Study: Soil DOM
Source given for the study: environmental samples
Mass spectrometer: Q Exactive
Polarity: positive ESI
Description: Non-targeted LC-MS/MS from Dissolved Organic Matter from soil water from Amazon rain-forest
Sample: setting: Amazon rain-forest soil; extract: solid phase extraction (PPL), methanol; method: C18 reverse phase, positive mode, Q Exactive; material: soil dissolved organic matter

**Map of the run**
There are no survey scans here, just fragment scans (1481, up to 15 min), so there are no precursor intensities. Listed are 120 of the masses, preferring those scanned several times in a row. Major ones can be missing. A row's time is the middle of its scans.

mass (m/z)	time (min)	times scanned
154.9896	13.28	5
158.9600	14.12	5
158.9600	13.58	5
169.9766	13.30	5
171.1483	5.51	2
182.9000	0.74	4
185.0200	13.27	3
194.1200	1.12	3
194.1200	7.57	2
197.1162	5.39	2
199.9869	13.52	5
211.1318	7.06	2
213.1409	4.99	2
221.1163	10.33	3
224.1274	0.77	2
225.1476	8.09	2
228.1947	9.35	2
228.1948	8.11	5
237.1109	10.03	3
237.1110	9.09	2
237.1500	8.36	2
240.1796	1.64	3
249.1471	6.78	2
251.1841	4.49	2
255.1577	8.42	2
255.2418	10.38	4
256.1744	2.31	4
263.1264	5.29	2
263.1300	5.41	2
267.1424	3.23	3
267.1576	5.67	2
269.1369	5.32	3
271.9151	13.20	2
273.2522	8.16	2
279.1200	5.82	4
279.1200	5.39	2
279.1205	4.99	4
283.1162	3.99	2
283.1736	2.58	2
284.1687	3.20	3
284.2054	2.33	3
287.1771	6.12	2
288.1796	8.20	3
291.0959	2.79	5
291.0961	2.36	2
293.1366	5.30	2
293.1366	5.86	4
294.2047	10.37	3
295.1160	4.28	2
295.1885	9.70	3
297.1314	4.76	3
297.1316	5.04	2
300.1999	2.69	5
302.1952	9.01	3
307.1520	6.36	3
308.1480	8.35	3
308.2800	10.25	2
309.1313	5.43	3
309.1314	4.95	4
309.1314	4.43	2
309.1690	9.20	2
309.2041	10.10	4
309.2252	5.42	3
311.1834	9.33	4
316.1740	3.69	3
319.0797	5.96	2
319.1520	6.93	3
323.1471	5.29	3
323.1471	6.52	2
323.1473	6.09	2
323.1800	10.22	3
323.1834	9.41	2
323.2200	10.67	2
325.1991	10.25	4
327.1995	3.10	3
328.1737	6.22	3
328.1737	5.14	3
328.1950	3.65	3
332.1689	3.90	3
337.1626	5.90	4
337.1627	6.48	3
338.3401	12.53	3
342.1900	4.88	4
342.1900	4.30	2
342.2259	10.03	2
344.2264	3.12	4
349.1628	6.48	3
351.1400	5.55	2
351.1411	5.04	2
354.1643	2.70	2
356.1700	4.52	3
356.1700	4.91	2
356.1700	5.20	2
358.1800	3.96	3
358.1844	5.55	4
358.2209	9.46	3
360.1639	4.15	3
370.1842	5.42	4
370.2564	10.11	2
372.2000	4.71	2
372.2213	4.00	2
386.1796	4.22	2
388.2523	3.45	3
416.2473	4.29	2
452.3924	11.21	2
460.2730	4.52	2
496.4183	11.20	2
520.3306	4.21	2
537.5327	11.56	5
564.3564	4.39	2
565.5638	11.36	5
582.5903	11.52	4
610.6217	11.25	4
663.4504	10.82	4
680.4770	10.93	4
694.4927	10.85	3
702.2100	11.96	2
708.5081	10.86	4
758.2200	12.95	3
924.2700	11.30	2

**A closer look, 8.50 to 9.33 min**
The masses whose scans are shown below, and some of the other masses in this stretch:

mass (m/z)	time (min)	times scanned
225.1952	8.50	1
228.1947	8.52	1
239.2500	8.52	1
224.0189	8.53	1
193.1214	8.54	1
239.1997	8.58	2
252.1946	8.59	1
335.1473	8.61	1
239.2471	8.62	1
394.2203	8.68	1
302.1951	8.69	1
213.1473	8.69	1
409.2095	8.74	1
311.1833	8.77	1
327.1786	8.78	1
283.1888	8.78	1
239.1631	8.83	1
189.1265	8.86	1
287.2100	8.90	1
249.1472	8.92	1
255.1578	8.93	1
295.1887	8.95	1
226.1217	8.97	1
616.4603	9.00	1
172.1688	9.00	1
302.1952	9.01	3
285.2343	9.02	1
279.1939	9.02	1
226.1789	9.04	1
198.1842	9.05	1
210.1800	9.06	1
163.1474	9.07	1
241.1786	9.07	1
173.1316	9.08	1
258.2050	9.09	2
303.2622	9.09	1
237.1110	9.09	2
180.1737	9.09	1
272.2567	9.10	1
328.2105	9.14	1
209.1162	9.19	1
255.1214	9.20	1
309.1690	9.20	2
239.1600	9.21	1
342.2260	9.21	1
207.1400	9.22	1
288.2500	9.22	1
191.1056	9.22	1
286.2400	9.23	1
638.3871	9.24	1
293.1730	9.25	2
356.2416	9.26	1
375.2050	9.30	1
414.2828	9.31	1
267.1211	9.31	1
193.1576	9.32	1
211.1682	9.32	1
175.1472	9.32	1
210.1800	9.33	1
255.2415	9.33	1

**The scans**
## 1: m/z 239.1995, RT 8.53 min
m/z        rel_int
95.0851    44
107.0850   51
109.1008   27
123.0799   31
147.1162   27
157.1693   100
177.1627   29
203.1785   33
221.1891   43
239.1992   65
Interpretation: C15H27O2+; most likely C15H26O2 as [M+H]+. No structure assigned. Confidence 0.76.
Peaks: 95.0851 = C7H11+; 107.0850 = C8H11+; 109.1008 = C8H13+; 123.0799 = C8H11O+; 177.1627 = C13H21+ (loss of C2H6O2); 203.1785 = C15H23+ (loss of 2 H2O); 221.1891 = C15H25O+ (loss of H2O); 239.1992 = precursor

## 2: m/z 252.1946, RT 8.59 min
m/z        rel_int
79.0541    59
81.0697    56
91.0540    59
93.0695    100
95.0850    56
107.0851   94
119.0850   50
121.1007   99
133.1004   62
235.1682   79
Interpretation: The ion is C15H26NO2+. Confidence 0.99.
Peaks: 79.0541 = C6H7+; 81.0697 = C6H9+; 91.0540 = C7H7+; 93.0695 = C7H9+; 95.0850 = C7H11+; 107.0851 = C8H11+; 119.0850 = C9H11+; 121.1007 = C9H13+; 133.1004 = C10H13+; 235.1682 = C15H23O2+ (loss of NH3)

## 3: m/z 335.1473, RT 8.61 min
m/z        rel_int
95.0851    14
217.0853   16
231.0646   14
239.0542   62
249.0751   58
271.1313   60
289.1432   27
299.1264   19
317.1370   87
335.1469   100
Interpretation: The ion is C18H23O6+. Confidence 0.99.
Peaks: 95.0851 = C7H11+; 217.0853 = C13H13O3+; 231.0646 = C13H11O4+; 239.0542 = C11H11O6+ (loss of C7H12); 249.0751 = C13H13O5+ (loss of C5H10O); 271.1313 = C17H19O3+ (loss of CH2O2 + H2O); 289.1432 = C17H21O4+ (loss of CH2O2); 299.1264 = C18H19O4+ (loss of 2 H2O); 317.1370 = C18H21O5+ (loss of H2O); 335.1469 = precursor

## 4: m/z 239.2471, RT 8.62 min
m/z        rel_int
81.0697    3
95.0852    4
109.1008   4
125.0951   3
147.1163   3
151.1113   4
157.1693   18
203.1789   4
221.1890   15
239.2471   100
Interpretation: C15H31N2+; most likely C15H30N2 as [M+H]+. No structure assigned. Confidence 0.84.
Peaks: 81.0697 = C6H9+; 95.0852 = C7H11+; 109.1008 = C8H13+; 157.1693 = C9H21N2+ (loss of C6H10); 239.2471 = precursor

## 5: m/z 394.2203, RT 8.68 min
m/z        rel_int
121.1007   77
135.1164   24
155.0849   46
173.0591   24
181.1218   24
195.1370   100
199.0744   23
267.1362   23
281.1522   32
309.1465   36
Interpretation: Tentative composition C21H32NO6+. Confidence 0.81.
Peaks: 121.1007 = C9H13+; 135.1164 = C10H15+; 155.0849 = C12H11+; 173.0591 = C11H9O2+; 181.1218 = C11H17O2+; 195.1370 = C12H19O2+; 199.0744 = C13H11O2+; 267.1362 = C18H19O2+; 281.1522 = C19H21O2+; 309.1465 = C20H21O3+

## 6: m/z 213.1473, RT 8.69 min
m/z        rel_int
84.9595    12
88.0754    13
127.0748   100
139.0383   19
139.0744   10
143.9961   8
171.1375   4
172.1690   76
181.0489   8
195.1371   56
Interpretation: C12H21O3+; most likely C12H20O3 as [M+H]+. No structure assigned. Confidence 0.90.
Peaks: 127.0748 = C7H11O2+ (loss of C5H10O); 139.0744 = C8H11O2+ (loss of C4H10O); 195.1371 = C12H19O2+ (loss of H2O)

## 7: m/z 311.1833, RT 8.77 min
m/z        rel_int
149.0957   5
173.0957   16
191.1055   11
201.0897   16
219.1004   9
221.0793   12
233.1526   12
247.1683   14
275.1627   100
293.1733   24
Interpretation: The ion is C17H27O5+. Confidence 0.99.
Peaks: 149.0957 = C10H13O+; 191.1055 = C12H15O2+; 233.1526 = C15H21O2+ (loss of C2H6O3); 247.1683 = C16H23O2+ (loss of CH2O2 + H2O); 275.1627 = C17H23O3+ (loss of 2 H2O); 293.1733 = C17H25O4+ (loss of H2O)

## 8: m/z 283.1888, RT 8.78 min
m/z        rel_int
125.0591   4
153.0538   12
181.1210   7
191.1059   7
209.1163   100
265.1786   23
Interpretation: C16H27O4+; most likely C16H26O4 as [M+H]+. No structure assigned. Confidence 0.94.
Peaks: 125.0591 = C7H9O2+; 153.0538 = C8H9O3+; 181.1210 = C11H17O2+; 209.1163 = C12H17O3+ (loss of C4H10O); 265.1786 = C16H25O3+ (loss of H2O)

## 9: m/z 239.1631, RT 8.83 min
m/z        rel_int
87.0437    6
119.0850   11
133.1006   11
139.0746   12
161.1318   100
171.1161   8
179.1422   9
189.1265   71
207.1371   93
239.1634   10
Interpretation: The ion is C14H23O3+. Confidence 1.00.
Peaks: 87.0437 = C4H7O2+; 119.0850 = C9H11+; 133.1006 = C10H13+; 139.0746 = C8H11O2+; 161.1318 = C12H17+ (loss of C2H6O3); 171.1161 = C13H15+; 179.1422 = C12H19O+ (loss of C2H4O2); 189.1265 = C13H17O+; 207.1371 = C13H19O2+ (loss of CH4O); 239.1634 = precursor

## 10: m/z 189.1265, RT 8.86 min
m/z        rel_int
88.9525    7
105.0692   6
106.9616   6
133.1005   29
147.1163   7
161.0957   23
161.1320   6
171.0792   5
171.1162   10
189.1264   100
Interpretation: The ion is C13H17O+. Confidence 0.98.
Peaks: 105.0692 = C8H9+ (loss of C5H8O); 133.1005 = C10H13+ (loss of C3H4O); 147.1163 = C11H15+ (loss of C2H2O); 161.0957 = C11H13O+ (loss of C2H4); 161.1320 = C12H17+ (loss of CO); 171.1162 = C13H15+ (loss of H2O); 189.1264 = precursor

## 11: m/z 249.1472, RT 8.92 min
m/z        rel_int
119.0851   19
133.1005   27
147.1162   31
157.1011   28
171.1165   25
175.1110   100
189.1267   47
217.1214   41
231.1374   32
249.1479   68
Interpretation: The ion is C15H21O3+. Confidence 1.00.
Peaks: 119.0851 = C9H11+; 133.1005 = C10H13+; 147.1162 = C11H15+; 157.1011 = C12H13+ (loss of C3H8O3); 171.1165 = C13H15+ (loss of C2H6O3); 175.1110 = C12H15O+ (loss of C3H6O2); 189.1267 = C13H17O+ (loss of C2H4O2); 217.1214 = C14H17O2+ (loss of CH4O); 231.1374 = C15H19O2+ (loss of H2O); 249.1479 = precursor

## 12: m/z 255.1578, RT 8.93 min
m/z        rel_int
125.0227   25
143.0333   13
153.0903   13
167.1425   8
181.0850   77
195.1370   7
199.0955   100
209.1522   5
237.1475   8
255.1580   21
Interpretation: The ion is C14H23O4+. Confidence 0.99.
Peaks: 125.0227 = C6H5O3+; 143.0333 = C6H7O4+; 153.0903 = C9H13O2+; 167.1425 = C11H19O+ (loss of C3H4O3); 181.0850 = C10H13O3+ (loss of C4H10O); 195.1370 = C12H19O2+ (loss of C2H4O2); 199.0955 = C10H15O4+ (loss of C4H8); 209.1522 = C13H21O2+ (loss of CH2O2); 237.1475 = C14H21O3+ (loss of H2O); 255.1580 = precursor

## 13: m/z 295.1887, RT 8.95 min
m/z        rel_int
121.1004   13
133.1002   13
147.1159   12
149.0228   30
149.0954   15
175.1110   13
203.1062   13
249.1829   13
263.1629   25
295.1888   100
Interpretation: C17H27O4+; most likely C17H26O4 as [M+H]+. No structure assigned. Confidence 0.90.
Peaks: 121.1004 = C9H13+; 133.1002 = C10H13+; 147.1159 = C11H15+; 149.0228 = C8H5O3+; 149.0954 = C10H13O+; 175.1110 = C12H15O+; 249.1829 = C16H25O2+ (loss of CH2O2); 263.1629 = C16H23O3+ (loss of CH4O); 295.1888 = precursor
Structure candidates for C17H26O4 [M+H]+, most likely first: C=CC1OC2OC3(C)CCC4C(C)CCC(C1C)C24OO3: 0.15; CC(C)CC12CCC3C(C)CCC4CC(=O)OC(O1)C43O2: 0.04; something else: 0.81

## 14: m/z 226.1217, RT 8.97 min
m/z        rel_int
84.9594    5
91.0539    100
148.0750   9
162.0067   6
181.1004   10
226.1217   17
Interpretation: The ion is C15H16NO+. Confidence 1.00.
Peaks: 91.0539 = C7H7+; 148.0750 = C9H10NO+ (loss of C6H6); 181.1004 = C14H13+ (loss of CH3NO); 226.1217 = precursor

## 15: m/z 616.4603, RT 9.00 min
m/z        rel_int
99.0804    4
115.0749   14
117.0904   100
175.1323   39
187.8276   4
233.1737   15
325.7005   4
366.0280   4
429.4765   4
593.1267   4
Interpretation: [M+NH4]+ of C30H62O11: PPG (10), CC(O)COC(C)COC(C)COC(C)COC(C)COC(C)COC(C)COC(C)COC(C)COC(C)CO, or an isomer much like it. Confidence 0.93. Class: Organooxygen compounds.
Peaks: 99.0804 = C6H11O+; 115.0749 = C6H11O2+; 117.0904 = C6H13O2+; 175.1323 = C9H19O3+; 233.1737 = C12H25O4+
Structure candidates for C30H62O11 [M+NH4]+, most likely first: PPG (10), CC(O)COC(C)COC(C)COC(C)COC(C)COC(C)COC(C)COC(C)COC(C)COC(C)CO: 0.47; CC(O)COC(C)COC(C)COC(C)COC(C)COCC(C)OCC(C)OCC(C)OCC(C)OCC(C)O: 0.10; something else: 0.43

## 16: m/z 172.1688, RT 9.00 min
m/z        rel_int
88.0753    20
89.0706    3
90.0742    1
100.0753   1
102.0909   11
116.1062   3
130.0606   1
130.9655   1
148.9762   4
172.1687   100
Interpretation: C10H22NO+; most likely C10H21NO as [M+H]+. No structure assigned. Confidence 0.96.
Peaks: 88.0753 = C4H10NO+ (loss of C6H12); 100.0753 = C5H10NO+ (loss of C5H12); 102.0909 = C5H12NO+ (loss of C5H10); 116.1062 = C6H14NO+ (loss of C4H8); 172.1687 = precursor
Structure candidates for C10H21NO [M+H]+, most likely first: Decanamide, CCCCCCCCCC(N)=O: 0.12; N,N-Dimethyloctanamide, CCCCCCCC(=O)N(C)C: 0.07; something else: 0.81

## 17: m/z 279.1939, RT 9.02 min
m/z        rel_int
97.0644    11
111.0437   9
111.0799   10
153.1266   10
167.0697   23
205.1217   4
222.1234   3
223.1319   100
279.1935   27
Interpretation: The ion is C17H27O3+. Confidence 1.00.
Peaks: 97.0644 = C6H9O+; 111.0437 = C6H7O2+; 111.0799 = C7H11O+; 153.1266 = C10H17O+; 167.0697 = C9H11O3+; 205.1217 = C13H17O2+ (loss of C4H10O); 223.1319 = C13H19O3+ (loss of C4H8); 279.1935 = precursor

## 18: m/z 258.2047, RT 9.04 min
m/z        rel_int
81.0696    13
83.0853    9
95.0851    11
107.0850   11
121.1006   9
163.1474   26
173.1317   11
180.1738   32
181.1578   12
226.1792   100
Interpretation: The ion is C14H28NO3+. Confidence 1.00. Class: Fatty Acyls.
Peaks: 81.0696 = C6H9+; 83.0853 = C6H11+; 95.0851 = C7H11+; 107.0850 = C8H11+; 121.1006 = C9H13+; 163.1474 = C12H19+; 173.1317 = C13H17+; 180.1738 = C12H22N+ (loss of C2H6O3); 181.1578 = C12H21O+ (loss of C2H7NO2); 226.1792 = C13H24NO2+ (loss of CH4O)

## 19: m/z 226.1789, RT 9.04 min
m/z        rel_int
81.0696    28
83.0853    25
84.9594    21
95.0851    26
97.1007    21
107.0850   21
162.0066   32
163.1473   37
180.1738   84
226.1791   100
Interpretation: The ion is C13H24NO2+. Confidence 1.00.
Peaks: 81.0696 = C6H9+; 83.0853 = C6H11+; 95.0851 = C7H11+; 97.1007 = C7H13+; 107.0850 = C8H11+; 163.1473 = C12H19+ (loss of CH5NO2); 180.1738 = C12H22N+ (loss of CH2O2); 226.1791 = precursor
Structure candidates, most likely first: 13-amino-13-oxotridecanoic acid, NC(=O)CCCCCCCCCCCC(=O)O as [M+H-H2O]+ (in silico): 0.07; 12-cyanododecanoic acid, N#CCCCCCCCCCCCC(=O)O as [M+H]+: 0.04; something else: 0.89

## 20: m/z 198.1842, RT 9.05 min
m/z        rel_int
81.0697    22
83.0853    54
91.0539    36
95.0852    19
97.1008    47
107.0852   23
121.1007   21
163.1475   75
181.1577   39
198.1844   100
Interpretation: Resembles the [M+H-H2O]+ spectrum of 3-hydroxylauric acid (CCCCCCCCCC(O)CC(=O)O, m/z 199.1693); the precursor differs by +HN -O. (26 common, 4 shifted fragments) Ion formula C12H24NO+. Most simply O replaced by NH (such as acid to amide), position undetermined.
Peaks: 81.0697 = C6H9+; 83.0853 = C6H11+; 95.0852 = C7H11+; 97.1008 = C7H13+; 107.0852 = C8H11+; 121.1007 = C9H13+; 163.1475 = C12H19+ (loss of H2O + NH3); 181.1577 = C12H21O+ (loss of NH3); 198.1844 = precursor

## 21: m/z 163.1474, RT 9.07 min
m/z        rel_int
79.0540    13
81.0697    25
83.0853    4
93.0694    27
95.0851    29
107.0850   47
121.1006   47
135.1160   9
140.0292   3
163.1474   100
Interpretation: The ion is C12H19+. Confidence 1.00.
Peaks: 79.0540 = C6H7+ (loss of C6H12); 81.0697 = C6H9+ (loss of C6H10); 83.0853 = C6H11+ (loss of C6H8); 93.0694 = C7H9+ (loss of C5H10); 95.0851 = C7H11+ (loss of C5H8); 107.0850 = C8H11+ (loss of C4H8); 121.1006 = C9H13+ (loss of C3H6); 135.1160 = C10H15+ (loss of C2H4); 163.1474 = precursor

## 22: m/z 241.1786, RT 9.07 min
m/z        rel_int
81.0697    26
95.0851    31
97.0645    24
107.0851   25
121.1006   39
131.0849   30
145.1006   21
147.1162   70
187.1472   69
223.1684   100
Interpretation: A weak lead: FA 14:2;O, C14H24O3, [M+H]+. Confidence 0.51.
Peaks: 81.0697 = C6H9+; 95.0851 = C7H11+; 97.0645 = C6H9O+; 107.0851 = C8H11+; 121.1006 = C9H13+; 131.0849 = C10H11+; 145.1006 = C11H13+; 147.1162 = C11H15+; 187.1472 = C14H19+ (loss of 3 H2O); 223.1684 = C14H23O2+ (loss of H2O)

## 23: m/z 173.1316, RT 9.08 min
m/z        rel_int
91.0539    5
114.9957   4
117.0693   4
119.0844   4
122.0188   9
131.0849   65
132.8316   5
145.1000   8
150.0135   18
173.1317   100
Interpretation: The ion is C13H17+. Confidence 0.95.
Peaks: 91.0539 = C7H7+ (loss of C6H10); 117.0693 = C9H9+ (loss of C4H8); 119.0844 = C9H11+ (loss of C4H6); 131.0849 = C10H11+ (loss of C3H6); 145.1000 = C11H13+ (loss of C2H4); 173.1317 = precursor
Structure candidates for C13H18O [M+H-H2O]+, most likely first: 1,4,4-trimethyl-2,3-dihydronaphthalen-1-ol, CC1(C)CCC(C)(O)c2ccccc21: 0.08; 2-(5,6,7,8-tetrahydronaphthalen-2-yl)propan-2-ol, CC(C)(O)c1ccc2c(c1)CCCC2: 0.04; 2-(5,6,7,8-tetrahydronaphthalen-1-yl)propan-2-ol, CC(C)(O)c1cccc2c1CCCC2: 0.03; something else: 0.85

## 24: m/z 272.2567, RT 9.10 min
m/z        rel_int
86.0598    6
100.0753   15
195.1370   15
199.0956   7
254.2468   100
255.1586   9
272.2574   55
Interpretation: C16H34NO2+; most likely C16H33NO2 as [M+H]+. No structure assigned. Confidence 0.78.
Peaks: 86.0598 = C4H8NO+; 100.0753 = C5H10NO+; 254.2468 = C16H32NO+ (loss of H2O); 272.2574 = precursor
Structure candidates for C16H33NO2 [M+H]+, most likely first: CCCCCCCCCCCCN1CCOC(O)C1 (in silico): 0.11; something else: 0.89

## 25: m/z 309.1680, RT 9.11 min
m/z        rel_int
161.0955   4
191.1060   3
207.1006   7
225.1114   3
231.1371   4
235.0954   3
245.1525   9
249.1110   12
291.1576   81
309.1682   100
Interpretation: C17H25O5+; most likely C17H24O5 as [M+H]+. No structure assigned. Confidence 0.99.
Peaks: 161.0955 = C11H13O+; 191.1060 = C12H15O2+; 207.1006 = C12H15O3+; 231.1371 = C15H19O2+ (loss of C2H6O3); 235.0954 = C13H15O4+ (loss of C4H10O); 245.1525 = C16H21O2+ (loss of CH2O2 + H2O); 249.1110 = C14H17O4+ (loss of C3H8O); 291.1576 = C17H23O4+ (loss of H2O); 309.1682 = precursor

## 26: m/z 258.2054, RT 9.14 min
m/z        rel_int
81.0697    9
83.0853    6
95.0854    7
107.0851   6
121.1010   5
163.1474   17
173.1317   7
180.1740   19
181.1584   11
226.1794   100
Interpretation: Appears at about the same time as scan 22, and together they fit one molecule, C14H24O3, as [M+H]+ there and [M+NH4]+ here. That would make the ion C14H28NO3+.
Peaks: 81.0697 = C6H9+; 83.0853 = C6H11+; 95.0854 = C7H11+; 107.0851 = C8H11+; 121.1010 = C9H13+; 163.1474 = C12H19+; 173.1317 = C13H17+; 180.1740 = C12H22N+ (loss of C2H6O3); 181.1584 = C12H21O+ (loss of C2H7NO2); 226.1794 = C13H24NO2+ (loss of CH4O)

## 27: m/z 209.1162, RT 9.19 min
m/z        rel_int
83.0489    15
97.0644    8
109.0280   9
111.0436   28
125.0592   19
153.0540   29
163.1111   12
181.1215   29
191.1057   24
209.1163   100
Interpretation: The ion is C12H17O3+. Confidence 0.99.
Peaks: 83.0489 = C5H7O+; 97.0644 = C6H9O+; 109.0280 = C6H5O2+; 111.0436 = C6H7O2+ (loss of C6H10O); 125.0592 = C7H9O2+ (loss of C5H8O); 153.0540 = C8H9O3+ (loss of C4H8); 163.1111 = C11H15O+ (loss of CH2O2); 181.1215 = C11H17O2+ (loss of CO); 191.1057 = C12H15O2+ (loss of H2O); 209.1163 = precursor

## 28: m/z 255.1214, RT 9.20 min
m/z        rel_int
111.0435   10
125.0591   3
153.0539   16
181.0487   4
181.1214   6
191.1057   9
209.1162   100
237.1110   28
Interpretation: The ion is C13H19O5+. Confidence 1.00.
Peaks: 111.0435 = C6H7O2+; 153.0539 = C8H9O3+; 181.1214 = C11H17O2+ (loss of C2H2O3); 191.1057 = C12H15O2+ (loss of CH2O2 + H2O); 209.1162 = C12H17O3+ (loss of CH2O2); 237.1110 = C13H17O4+ (loss of H2O)

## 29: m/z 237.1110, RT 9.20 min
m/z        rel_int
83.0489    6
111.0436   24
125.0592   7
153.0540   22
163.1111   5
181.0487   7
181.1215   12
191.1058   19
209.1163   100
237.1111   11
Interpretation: The ion is C13H17O4+. Confidence 0.99.
Peaks: 83.0489 = C5H7O+; 111.0436 = C6H7O2+; 125.0592 = C7H9O2+; 153.0540 = C8H9O3+ (loss of C5H8O); 163.1111 = C11H15O+ (loss of C2H2O3); 181.0487 = C9H9O4+ (loss of C4H8); 181.1215 = C11H17O2+ (loss of C2O2); 191.1058 = C12H15O2+ (loss of CH2O2); 209.1163 = C12H17O3+ (loss of CO); 237.1111 = precursor

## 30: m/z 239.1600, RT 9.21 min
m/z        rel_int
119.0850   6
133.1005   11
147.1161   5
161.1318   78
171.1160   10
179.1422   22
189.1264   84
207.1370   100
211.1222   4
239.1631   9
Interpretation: No annotation.

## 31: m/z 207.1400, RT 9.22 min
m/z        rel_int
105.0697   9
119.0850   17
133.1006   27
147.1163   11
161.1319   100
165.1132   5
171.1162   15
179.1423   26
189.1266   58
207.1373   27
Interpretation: Unassigned.

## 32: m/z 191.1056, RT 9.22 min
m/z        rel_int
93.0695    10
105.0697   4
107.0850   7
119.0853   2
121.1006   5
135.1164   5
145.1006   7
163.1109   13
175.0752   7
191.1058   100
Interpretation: The ion is C12H15O2+. Confidence 1.00.
Peaks: 93.0695 = C7H9+ (loss of C5H6O2); 105.0697 = C8H9+ (loss of C4H6O2); 107.0850 = C8H11+ (loss of C4H4O2); 119.0853 = C9H11+ (loss of C3H4O2); 121.1006 = C9H13+ (loss of C3H2O2); 135.1164 = C10H15+ (loss of C2O2); 145.1006 = C11H13+ (loss of CH2O2); 163.1109 = C11H15O+ (loss of CO); 175.0752 = C11H11O2+ (loss of CH4); 191.1058 = precursor

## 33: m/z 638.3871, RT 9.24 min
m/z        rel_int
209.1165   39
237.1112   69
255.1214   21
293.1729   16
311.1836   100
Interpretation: Ranked ion formulas (unconfirmed): C34H56NO10+ 0.77. Assuming C34H56NO10+: fragments: 311.1836 C17H27O5+, 293.1729 C17H25O4+, 255.1214 C13H19O5+, 237.1112 C13H17O4+, 209.1165 C12H17O3+.

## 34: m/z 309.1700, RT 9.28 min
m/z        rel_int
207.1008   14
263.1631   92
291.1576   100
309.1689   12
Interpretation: C17H25O5+; most likely C17H24O5 as [M+H]+. No structure assigned. Confidence 0.94.
Peaks: 207.1008 = C12H15O3+; 263.1631 = C16H23O3+ (loss of CH2O2); 291.1576 = C17H23O4+ (loss of H2O); 309.1689 = precursor

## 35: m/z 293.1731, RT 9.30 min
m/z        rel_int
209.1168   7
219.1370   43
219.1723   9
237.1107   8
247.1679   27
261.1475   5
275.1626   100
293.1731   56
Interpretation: The ion is C17H25O4+. Confidence 1.00.
Peaks: 209.1168 = C12H17O3+ (loss of C5H8O); 219.1370 = C14H19O2+ (loss of C3H6O2); 237.1107 = C13H17O4+ (loss of C4H8); 247.1679 = C16H23O2+ (loss of CH2O2); 261.1475 = C16H21O3+ (loss of CH4O); 275.1626 = C17H23O3+ (loss of H2O); 293.1731 = precursor

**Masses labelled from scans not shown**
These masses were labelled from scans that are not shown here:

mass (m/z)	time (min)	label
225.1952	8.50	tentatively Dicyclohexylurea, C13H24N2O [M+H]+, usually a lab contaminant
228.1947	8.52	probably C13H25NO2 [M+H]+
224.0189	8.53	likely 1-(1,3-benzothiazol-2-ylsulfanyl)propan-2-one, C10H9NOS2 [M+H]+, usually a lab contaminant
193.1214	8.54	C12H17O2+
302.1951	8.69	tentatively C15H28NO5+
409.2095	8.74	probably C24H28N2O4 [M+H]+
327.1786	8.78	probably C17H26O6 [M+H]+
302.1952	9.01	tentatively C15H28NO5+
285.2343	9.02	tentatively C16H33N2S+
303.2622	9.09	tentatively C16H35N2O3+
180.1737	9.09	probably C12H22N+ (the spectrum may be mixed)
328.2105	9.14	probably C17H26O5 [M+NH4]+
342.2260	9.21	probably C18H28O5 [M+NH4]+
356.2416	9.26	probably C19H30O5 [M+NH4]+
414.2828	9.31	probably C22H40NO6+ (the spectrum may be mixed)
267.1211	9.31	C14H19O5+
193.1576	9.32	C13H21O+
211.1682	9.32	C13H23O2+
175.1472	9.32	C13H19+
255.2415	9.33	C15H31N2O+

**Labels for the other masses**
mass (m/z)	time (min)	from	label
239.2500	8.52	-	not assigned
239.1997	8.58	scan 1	probably C15H26O2 [M+H]+
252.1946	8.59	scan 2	C15H26NO2+
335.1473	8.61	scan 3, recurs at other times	C18H23O6+ (perhaps background, or a peak's tail)
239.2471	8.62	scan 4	probably C15H30N2 [M+H]+
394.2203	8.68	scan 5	tentatively C21H32NO6+
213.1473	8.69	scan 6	probably C12H20O3 [M+H]+
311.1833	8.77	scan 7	C17H27O5+
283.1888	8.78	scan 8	probably C16H26O4 [M+H]+
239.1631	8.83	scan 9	C14H23O3+
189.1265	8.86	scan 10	C13H17O+
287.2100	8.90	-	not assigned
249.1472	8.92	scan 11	C15H21O3+
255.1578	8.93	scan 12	C14H23O4+
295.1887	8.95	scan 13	probably C17H26O4 [M+H]+
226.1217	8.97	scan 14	C15H16NO+
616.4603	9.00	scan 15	PPG (10) or an isomer, C30H62O11 [M+NH4]+, usually a lab contaminant
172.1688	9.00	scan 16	probably C10H21NO [M+H]+
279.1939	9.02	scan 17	C17H27O3+
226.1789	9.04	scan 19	C13H24NO2+
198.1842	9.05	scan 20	C12H24NO+
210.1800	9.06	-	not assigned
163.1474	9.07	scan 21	C12H19+
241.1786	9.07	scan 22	tentatively FA 14:2;O, C14H24O3 [M+H]+
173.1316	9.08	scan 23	C13H17+
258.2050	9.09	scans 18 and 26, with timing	probably [M+NH4]+ of the molecule that gives 241.1786 (tentatively FA 14:2;O)
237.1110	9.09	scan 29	C13H17O4+
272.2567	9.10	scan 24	probably C16H33NO2 [M+H]+
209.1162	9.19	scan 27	C12H17O3+
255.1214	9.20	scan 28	C13H19O5+
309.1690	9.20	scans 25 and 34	probably C17H24O5 [M+H]+
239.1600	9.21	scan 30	not assigned
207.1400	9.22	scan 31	not assigned
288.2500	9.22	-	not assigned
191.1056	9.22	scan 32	C12H15O2+
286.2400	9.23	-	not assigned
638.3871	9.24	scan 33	not assigned
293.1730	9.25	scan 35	C17H25O4+
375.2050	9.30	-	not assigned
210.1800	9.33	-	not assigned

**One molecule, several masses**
- At 9.07 min, 2 masses probably come from one molecule, tentatively FA 14:2;O (C14H24O3): 241.1786 [M+H]+ and 258.2050 [M+NH4]+.